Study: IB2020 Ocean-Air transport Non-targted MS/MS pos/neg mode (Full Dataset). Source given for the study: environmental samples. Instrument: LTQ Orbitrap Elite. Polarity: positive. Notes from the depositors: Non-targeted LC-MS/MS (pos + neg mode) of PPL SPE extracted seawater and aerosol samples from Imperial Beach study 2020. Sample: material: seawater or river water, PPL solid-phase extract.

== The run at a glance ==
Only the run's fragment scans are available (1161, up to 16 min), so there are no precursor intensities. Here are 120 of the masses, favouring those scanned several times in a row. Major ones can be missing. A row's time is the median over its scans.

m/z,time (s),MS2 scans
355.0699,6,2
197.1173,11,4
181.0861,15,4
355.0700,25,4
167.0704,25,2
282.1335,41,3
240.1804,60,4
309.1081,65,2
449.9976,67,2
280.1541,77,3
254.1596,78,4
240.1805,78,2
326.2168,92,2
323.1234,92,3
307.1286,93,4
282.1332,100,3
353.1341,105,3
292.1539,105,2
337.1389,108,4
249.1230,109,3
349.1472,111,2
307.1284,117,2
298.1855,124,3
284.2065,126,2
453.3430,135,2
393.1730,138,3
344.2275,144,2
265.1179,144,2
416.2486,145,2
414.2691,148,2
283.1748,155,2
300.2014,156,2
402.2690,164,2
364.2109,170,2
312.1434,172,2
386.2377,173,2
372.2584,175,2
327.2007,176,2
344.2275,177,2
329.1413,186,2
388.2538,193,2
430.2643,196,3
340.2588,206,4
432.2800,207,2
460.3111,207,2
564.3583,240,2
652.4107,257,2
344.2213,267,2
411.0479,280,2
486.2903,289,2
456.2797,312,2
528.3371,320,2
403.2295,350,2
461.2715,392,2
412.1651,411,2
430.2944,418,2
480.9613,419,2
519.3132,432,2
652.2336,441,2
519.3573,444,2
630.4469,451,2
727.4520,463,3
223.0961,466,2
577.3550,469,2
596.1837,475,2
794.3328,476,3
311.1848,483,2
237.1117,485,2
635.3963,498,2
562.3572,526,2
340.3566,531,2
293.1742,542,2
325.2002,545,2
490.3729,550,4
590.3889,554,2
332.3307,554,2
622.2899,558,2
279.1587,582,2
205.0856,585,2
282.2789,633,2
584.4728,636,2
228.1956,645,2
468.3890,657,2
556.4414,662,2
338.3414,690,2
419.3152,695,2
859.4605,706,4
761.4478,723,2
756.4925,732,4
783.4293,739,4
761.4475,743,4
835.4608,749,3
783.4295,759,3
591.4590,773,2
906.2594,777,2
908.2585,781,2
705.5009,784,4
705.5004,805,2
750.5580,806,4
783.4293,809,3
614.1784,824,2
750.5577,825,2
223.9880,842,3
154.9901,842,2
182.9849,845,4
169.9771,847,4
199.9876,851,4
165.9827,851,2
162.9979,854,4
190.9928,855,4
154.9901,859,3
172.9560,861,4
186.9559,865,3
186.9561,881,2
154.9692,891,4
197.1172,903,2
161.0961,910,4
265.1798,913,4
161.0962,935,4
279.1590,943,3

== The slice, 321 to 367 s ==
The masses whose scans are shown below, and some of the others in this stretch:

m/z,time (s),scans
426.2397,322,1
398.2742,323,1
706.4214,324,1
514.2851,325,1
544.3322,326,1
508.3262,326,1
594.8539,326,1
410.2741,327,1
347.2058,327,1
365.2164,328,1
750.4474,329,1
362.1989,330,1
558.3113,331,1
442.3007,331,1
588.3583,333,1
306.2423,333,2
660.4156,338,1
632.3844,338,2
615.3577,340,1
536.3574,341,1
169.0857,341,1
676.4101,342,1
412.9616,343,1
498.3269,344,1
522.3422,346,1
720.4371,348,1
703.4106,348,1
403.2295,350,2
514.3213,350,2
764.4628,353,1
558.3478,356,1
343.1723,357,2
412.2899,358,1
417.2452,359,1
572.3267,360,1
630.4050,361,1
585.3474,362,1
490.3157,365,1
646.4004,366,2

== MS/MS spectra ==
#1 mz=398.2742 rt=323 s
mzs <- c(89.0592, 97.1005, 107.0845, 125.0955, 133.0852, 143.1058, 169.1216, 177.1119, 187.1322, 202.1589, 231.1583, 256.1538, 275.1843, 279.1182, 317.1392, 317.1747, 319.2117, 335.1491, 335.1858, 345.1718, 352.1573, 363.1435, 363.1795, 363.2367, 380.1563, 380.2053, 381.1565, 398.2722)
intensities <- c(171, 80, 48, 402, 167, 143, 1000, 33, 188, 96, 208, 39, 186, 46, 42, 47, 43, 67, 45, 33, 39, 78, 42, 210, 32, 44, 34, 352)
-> C18H40NO8+; most likely C18H36O8 as [M+NH4]+. No structure assigned.
Annotated peaks:
  89.0592 = C4H9O2+
  97.1005 = C7H13+
  107.0845 = C8H11+
  125.0955 = C8H13O+
  133.0852 = C6H13O3+
  143.1058 = C8H15O2+
  169.1216 = C10H17O2+
  187.1322 = C10H19O3+
  202.1589 = C14H20N+
  363.2367 = C18H35O7+ loss of H2O + NH3
  398.2722 = C18H40NO8+ precursor

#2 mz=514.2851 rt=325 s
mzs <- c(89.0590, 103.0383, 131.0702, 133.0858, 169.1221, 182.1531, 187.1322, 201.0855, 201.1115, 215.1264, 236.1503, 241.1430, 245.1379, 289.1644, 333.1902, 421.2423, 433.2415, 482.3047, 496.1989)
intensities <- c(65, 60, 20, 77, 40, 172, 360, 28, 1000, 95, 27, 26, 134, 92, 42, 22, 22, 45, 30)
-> C22H44NO12+; most likely C22H40O12 as [M+NH4]+. No structure assigned. Likely class: Carboxylic acids and derivatives.
Annotated peaks:
  89.0590 = C4H9O2+
  103.0383 = C4H7O3+
  133.0858 = C6H13O3+
  182.1531 = C11H20NO+
  187.1322 = C10H19O3+
  201.1115 = C10H17O4+
  215.1264 = C11H19O4+
  245.1379 = C12H21O5+
  333.1902 = C16H29O7+

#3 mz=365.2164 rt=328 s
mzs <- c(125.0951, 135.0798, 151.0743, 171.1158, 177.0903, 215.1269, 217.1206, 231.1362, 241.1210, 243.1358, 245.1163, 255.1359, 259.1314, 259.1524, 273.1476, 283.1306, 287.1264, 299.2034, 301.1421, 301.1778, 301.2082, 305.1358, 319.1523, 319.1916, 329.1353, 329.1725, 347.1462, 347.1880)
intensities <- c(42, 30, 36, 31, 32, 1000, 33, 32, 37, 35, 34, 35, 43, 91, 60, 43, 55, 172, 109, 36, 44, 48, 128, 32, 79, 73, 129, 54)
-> C17H33O8+; most likely C17H32O8 as [M+H]+. No structure assigned.
Structure candidates for C17H32O8 [M+H]+, most likely first:
  bis[2-(2-hydroxyethoxy)ethyl] nonanedioate, O=C(CCCCCCCC(=O)OCCOCCO)OCCOCCO (15%)
  O=C(O)CCCCCCCC(=O)OCCOCCOCCOCCO (in silico) (7%)
  other (78%)
Annotated peaks:
  125.0951 = C8H13O+
  215.1269 = C11H19O4+
  259.1524 = C13H23O5+

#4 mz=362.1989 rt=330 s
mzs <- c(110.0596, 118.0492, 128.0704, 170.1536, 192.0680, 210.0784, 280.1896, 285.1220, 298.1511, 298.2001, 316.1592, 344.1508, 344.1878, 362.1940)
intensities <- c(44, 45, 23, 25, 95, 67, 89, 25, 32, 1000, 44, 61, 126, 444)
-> Tentative composition C17H32NO5S+. This scan alone may not settle the call.
Annotated peaks:
  110.0596 = C6H8NO+
  118.0492 = C4H8NO3+
  192.0680 = C7H14NO3S+
  210.0784 = C7H16NO4S+
  280.1896 = C16H26NO3+
  298.2001 = C16H28NO4+ loss of CH4OS
  344.1878 = C17H30NO4S+ loss of H2O
  362.1940 = C17H32NO5S+ precursor

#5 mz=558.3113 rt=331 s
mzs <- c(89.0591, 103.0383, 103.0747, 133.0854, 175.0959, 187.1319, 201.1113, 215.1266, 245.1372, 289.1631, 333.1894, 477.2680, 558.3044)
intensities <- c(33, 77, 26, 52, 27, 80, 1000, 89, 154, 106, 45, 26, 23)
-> C24H48NO13+; most likely C24H44O13 as [M+NH4]+. No structure assigned. Likely class: Carboxylic acids and derivatives.
Structure candidates for C24H44O13 [M+NH4]+, most likely first:
  O=C(O)CCCCCCC(=O)OCCOCCOCCOCCOCCOCCOCCOCC(=O)O (in silico) (14%)
  other (86%)
Annotated peaks:
  103.0383 = C4H7O3+
  133.0854 = C6H13O3+
  187.1319 = C10H19O3+
  201.1113 = C10H17O4+
  215.1266 = C11H19O4+
  245.1372 = C12H21O5+
  289.1631 = C14H25O6+
  333.1894 = C16H29O7+
  558.3044 = C24H48NO13+ precursor

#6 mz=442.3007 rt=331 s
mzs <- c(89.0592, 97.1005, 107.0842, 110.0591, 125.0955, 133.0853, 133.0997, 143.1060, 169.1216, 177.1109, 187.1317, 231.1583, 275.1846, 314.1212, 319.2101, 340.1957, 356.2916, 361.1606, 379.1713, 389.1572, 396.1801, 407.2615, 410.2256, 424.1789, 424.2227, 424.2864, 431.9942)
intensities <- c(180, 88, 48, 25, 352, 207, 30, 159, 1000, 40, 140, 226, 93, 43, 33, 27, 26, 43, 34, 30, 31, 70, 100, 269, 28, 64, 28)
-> The ion is C20H44NO9+.
Annotated peaks:
  89.0592 = C4H9O2+
  97.1005 = C7H13+
  107.0842 = C8H11+
  125.0955 = C8H13O+
  133.0853 = C6H13O3+
  143.1060 = C8H15O2+
  169.1216 = C10H17O2+
  187.1317 = C10H19O3+
  231.1583 = C12H23O4+
  407.2615 = C20H39O8+ loss of H2O + NH3

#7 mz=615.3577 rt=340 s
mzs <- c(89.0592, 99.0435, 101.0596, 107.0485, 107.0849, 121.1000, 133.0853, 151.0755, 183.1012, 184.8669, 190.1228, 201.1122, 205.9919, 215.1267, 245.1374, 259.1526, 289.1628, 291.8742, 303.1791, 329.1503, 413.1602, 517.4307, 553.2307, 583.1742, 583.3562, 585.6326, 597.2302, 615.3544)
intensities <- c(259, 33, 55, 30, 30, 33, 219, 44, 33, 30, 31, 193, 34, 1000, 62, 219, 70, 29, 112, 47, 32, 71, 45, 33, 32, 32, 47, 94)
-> C28H55O14+; most likely C28H54O14 as [M+H]+. No structure assigned. This scan alone may not settle the call.
Structure candidates for C28H54O14 [M+H]+, most likely first:
  O=C(CCCCCCC(=O)OCCOCCOCCOCCOCCO)OCCOCCOCCOCCOCCO (in silico) (7%)
  O=C(O)CCCCCCC(=O)OCCOCCOCCOCCOCCOCCOCCOCCOCCOCCO (in silico) (3%)
  O=C(CCCCCCC(=O)OCCOCCOCCOCCOCCOCCO)OCCOCCOCCOCCO (in silico) (3%)
  other (87%)
Annotated peaks:
  89.0592 = C4H9O2+
  101.0596 = C5H9O2+
  133.0853 = C6H13O3+
  151.0755 = C9H11O2+
  215.1267 = C11H19O4+
  245.1374 = C12H21O5+
  259.1526 = C13H23O5+
  289.1628 = C14H25O6+
  303.1791 = C15H27O6+
  615.3544 = C28H55O14+ precursor

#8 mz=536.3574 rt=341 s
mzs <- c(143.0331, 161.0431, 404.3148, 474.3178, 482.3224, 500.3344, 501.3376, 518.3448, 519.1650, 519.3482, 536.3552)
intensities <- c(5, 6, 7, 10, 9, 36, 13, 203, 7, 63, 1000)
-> Tentative composition C30H50NO7+.
Annotated peaks:
  474.3178 = C28H44NO5+ loss of C2H6O2
  482.3224 = C30H44NO4+ loss of 3 H2O
  500.3344 = C30H46NO5+ loss of 2 H2O
  518.3448 = C30H48NO6+ loss of H2O
  536.3552 = C30H50NO7+ precursor

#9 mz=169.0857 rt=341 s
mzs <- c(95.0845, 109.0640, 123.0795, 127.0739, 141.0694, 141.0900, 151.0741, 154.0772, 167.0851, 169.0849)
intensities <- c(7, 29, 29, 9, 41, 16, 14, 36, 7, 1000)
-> C9H13O3+; most likely C9H12O3 as [M+H]+. No structure assigned.
Structure candidates for C9H12O3 [M+H]+, most likely first:
  Epoxyoxophorone, CC1(C)CC(=O)C2OC2(C)C1=O (19%)
  Salinilactone E, CC(C)C(=O)C12CC1COC2=O (5%)
  3-(3-methyl-2-oxobutylidene)oxolan-2-one, CC(C)C(=O)C=C1CCOC1=O (4%)
  other (72%)
Annotated peaks:
  95.0845 = C7H11+ loss of C2H2O3
  109.0640 = C7H9O+ loss of C2H4O2
  123.0795 = C8H11O+ loss of CH2O2
  127.0739 = C7H11O2+ loss of C2H2O
  141.0900 = C8H13O2+ loss of CO
  151.0741 = C9H11O2+ loss of H2O
  169.0849 = C9H13O3+ precursor

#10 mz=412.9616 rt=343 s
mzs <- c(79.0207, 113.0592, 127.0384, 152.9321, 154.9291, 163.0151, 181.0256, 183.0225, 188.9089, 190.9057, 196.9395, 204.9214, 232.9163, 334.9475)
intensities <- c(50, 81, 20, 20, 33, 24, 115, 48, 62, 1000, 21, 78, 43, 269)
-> Reads as inorganic or metal-containing ion.

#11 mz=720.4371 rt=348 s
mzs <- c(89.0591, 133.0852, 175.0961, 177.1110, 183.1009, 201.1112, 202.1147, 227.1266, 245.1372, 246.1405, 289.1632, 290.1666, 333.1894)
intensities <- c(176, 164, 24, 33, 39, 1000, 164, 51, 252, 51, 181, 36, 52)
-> C32H66NO16+; most likely C32H62O16 as [M+NH4]+. No structure assigned.
Structure candidates for C32H62O16 [M+NH4]+, most likely first:
  O=C(CCCCCCC(=O)OCCOCCOCCOCCOCCOCCO)OCCOCCOCCOCCOCCOCCO (in silico) (8%)
  O=C(O)CCCCCCC(=O)OCCOCCOCCOCCOCCOCCOCCOCCOCCOCCOCCOCCO (in silico) (8%)
  other (84%)
Annotated peaks:
  89.0591 = C4H9O2+
  133.0852 = C6H13O3+
  201.1112 = C10H17O4+
  227.1266 = C12H19O4+
  245.1372 = C12H21O5+
  289.1632 = C14H25O6+
  333.1894 = C16H29O7+

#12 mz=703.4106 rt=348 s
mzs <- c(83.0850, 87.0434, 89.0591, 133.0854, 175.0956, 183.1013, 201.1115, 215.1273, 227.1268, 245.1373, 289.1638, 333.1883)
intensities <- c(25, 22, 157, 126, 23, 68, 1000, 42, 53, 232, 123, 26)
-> Comes out with scan 11, and the two masses fit one molecule, C32H62O16, as [M+NH4]+ there and [M+H]+ here. The ion is then C32H63O16+.
Annotated peaks:
  89.0591 = C4H9O2+
  133.0854 = C6H13O3+
  183.1013 = C10H15O3+
  201.1115 = C10H17O4+
  215.1273 = C11H19O4+
  227.1268 = C12H19O4+
  245.1373 = C12H21O5+
  289.1638 = C14H25O6+

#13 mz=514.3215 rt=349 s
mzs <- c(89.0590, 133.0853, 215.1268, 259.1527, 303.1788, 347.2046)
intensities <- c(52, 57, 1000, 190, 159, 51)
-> C23H48NO11+; most likely C23H44O11 as [M+NH4]+. No structure assigned.
Structure candidates for C23H44O11 [M+NH4]+, most likely first:
  O=C(O)CCCCCCCC(=O)OCCOCCOCCOCCOCCOCCOCCO (in silico) (15%)
  O=C(CCCCCCCC(=O)OCCOCCOCCOCCO)OCCOCCOCCO (in silico) (7%)
  other (78%)
Annotated peaks:
  89.0590 = C4H9O2+
  133.0853 = C6H13O3+
  215.1268 = C11H19O4+
  259.1527 = C13H23O5+

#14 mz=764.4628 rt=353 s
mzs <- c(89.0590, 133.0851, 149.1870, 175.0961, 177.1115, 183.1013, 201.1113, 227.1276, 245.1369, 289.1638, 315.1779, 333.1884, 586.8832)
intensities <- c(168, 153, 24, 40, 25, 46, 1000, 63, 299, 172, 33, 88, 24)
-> C34H70NO17+; most likely C34H66O17 as [M+NH4]+. No structure assigned.
Structure candidates for C34H66O17 [M+NH4]+, most likely first:
  O=C(O)CCCCCCC(=O)OCCOCCOCCOCCOCCOCCOCCOCCOCCOCCOCCOCCOCCO (in silico) (15%)
  other (85%)
Annotated peaks:
  89.0590 = C4H9O2+
  133.0851 = C6H13O3+
  175.0961 = C8H15O4+
  183.1013 = C10H15O3+
  201.1113 = C10H17O4+
  227.1276 = C12H19O4+
  245.1369 = C12H21O5+
  289.1638 = C14H25O6+
  333.1884 = C16H29O7+

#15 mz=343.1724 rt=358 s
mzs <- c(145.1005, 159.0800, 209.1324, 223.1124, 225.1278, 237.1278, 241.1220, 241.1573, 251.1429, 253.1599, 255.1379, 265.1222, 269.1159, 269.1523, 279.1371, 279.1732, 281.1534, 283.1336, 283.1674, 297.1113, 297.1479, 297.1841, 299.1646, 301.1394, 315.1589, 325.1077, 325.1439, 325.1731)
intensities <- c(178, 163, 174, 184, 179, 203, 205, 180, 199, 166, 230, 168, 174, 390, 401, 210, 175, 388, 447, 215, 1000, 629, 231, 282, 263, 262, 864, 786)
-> Reads as calcium adduct ion (CaC15H31N2O2S+).

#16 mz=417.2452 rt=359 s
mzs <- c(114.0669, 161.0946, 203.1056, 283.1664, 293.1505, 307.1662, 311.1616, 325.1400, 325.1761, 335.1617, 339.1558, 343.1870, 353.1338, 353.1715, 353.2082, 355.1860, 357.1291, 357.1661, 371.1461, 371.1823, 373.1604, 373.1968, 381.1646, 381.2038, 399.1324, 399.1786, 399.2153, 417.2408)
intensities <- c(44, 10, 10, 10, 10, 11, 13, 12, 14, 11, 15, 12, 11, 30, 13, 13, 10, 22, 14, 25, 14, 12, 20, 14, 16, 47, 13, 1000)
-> No confident formula. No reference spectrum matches.

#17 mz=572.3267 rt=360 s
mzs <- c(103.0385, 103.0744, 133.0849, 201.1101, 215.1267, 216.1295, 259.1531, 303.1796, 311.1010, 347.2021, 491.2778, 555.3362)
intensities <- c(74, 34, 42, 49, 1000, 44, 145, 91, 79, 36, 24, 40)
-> C25H50NO13+; most likely C25H46O13 as [M+NH4]+. No structure assigned. Likely class: Carboxylic acids and derivatives.
Structure candidates for C25H46O13 [M+NH4]+, most likely first:
  O=C(O)CCCCCCCC(=O)OCCOCCOCCOCCOCCOCCOCCOCC(=O)O (in silico) (9%)
  O=COCOCCOCCOCCOCCOCCOCCOCCOC(=O)CCCCCCCC(=O)O (in silico) (3%)
  other (88%)
Annotated peaks:
  103.0385 = C4H7O3+
  133.0849 = C6H13O3+
  215.1267 = C11H19O4+
  259.1531 = C13H23O5+
  303.1796 = C15H27O6+

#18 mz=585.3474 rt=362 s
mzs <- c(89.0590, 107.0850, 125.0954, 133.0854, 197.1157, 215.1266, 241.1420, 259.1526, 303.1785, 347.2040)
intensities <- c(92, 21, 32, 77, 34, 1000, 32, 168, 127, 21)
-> The ion is C27H53O13+.
Annotated peaks:
  89.0590 = C4H9O2+
  133.0854 = C6H13O3+
  215.1266 = C11H19O4+
  259.1526 = C13H23O5+
  303.1785 = C15H27O6+

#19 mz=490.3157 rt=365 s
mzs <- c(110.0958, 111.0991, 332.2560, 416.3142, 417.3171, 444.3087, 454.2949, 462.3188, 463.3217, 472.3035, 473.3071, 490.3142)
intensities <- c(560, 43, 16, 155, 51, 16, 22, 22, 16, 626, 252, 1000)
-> Tentative composition C28H44NO6+.
Structure candidates for C28H43NO6 [M+H]+, most likely first:
  Borrelidin, CC1CC(C)CC(C)C(O)C(C#N)=CC=CCC(C2CCCC2C(=O)O)OC(=O)CC(O)C(C)C1 (18%)
  other (82%)
Annotated peaks:
  110.0958 = C7H12N+
  416.3142 = C26H42NO3+ loss of C2H2O3
  472.3035 = C28H42NO5+ loss of H2O
  490.3142 = C28H44NO6+ precursor

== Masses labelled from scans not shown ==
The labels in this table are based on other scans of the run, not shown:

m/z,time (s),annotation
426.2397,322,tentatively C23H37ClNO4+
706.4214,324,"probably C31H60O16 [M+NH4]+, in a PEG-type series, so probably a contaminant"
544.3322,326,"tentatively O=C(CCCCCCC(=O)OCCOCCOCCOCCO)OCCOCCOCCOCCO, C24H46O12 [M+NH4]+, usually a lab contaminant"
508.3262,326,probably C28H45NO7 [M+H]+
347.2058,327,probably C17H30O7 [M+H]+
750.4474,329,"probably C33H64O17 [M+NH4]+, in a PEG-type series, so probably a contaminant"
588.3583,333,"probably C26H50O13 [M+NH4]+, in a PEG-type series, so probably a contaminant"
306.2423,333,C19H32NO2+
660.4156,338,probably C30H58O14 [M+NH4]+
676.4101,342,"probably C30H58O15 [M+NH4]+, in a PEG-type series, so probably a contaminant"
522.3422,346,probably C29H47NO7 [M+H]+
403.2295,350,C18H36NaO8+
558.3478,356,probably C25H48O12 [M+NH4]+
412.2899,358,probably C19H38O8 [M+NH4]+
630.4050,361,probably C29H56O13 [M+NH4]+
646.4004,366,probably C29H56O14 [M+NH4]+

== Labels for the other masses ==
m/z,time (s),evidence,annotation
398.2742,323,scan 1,probably C18H36O8 [M+NH4]+
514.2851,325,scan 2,probably C22H40O12 [M+NH4]+
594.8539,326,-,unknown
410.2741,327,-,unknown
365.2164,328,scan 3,probably C17H32O8 [M+H]+
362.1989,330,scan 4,tentatively C17H32NO5S+
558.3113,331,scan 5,probably C24H44O13 [M+NH4]+
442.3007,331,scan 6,C20H44NO9+
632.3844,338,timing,probably [M+NH4]+ of the molecule that gives 615.3577 (C28H54O14)
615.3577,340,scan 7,probably C28H54O14 [M+H]+
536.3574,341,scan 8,tentatively C30H50NO7+
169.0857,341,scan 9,probably C9H12O3 [M+H]+
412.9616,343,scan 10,probably an inorganic or metal-containing ion
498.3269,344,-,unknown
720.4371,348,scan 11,"probably C32H62O16 [M+NH4]+, in a PEG-type series, so probably a contaminant"
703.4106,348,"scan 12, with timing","probably [M+H]+ of the molecule that gives 720.4371 (C32H62O16), in a PEG-type series, so probably a contaminant"
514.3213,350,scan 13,probably C23H44O11 [M+NH4]+
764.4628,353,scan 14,"probably C34H66O17 [M+NH4]+, in a PEG-type series, so probably a contaminant"
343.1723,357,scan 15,probably a calcium adduct ion
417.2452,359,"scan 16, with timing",probably [M+Na]+ of the molecule that gives 412.2899 (C19H38O8)
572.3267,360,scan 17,probably C25H46O13 [M+NH4]+
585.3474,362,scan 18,C27H53O13+
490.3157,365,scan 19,tentatively C28H44NO6+

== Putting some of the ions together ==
- At 340 s, 2 masses probably come from one molecule, C28H54O14: 615.3577 [M+H]+ and 632.3844 [M+NH4]+.
- At 348 s, 2 masses probably come from one molecule, C32H62O16, in a PEG-type series, so probably a contaminant: 720.4371 [M+NH4]+ and 703.4106 [M+H]+.
- At 358 s, 2 masses probably come from one molecule, C19H38O8: 412.2899 [M+NH4]+ and 417.2452 [M+Na]+.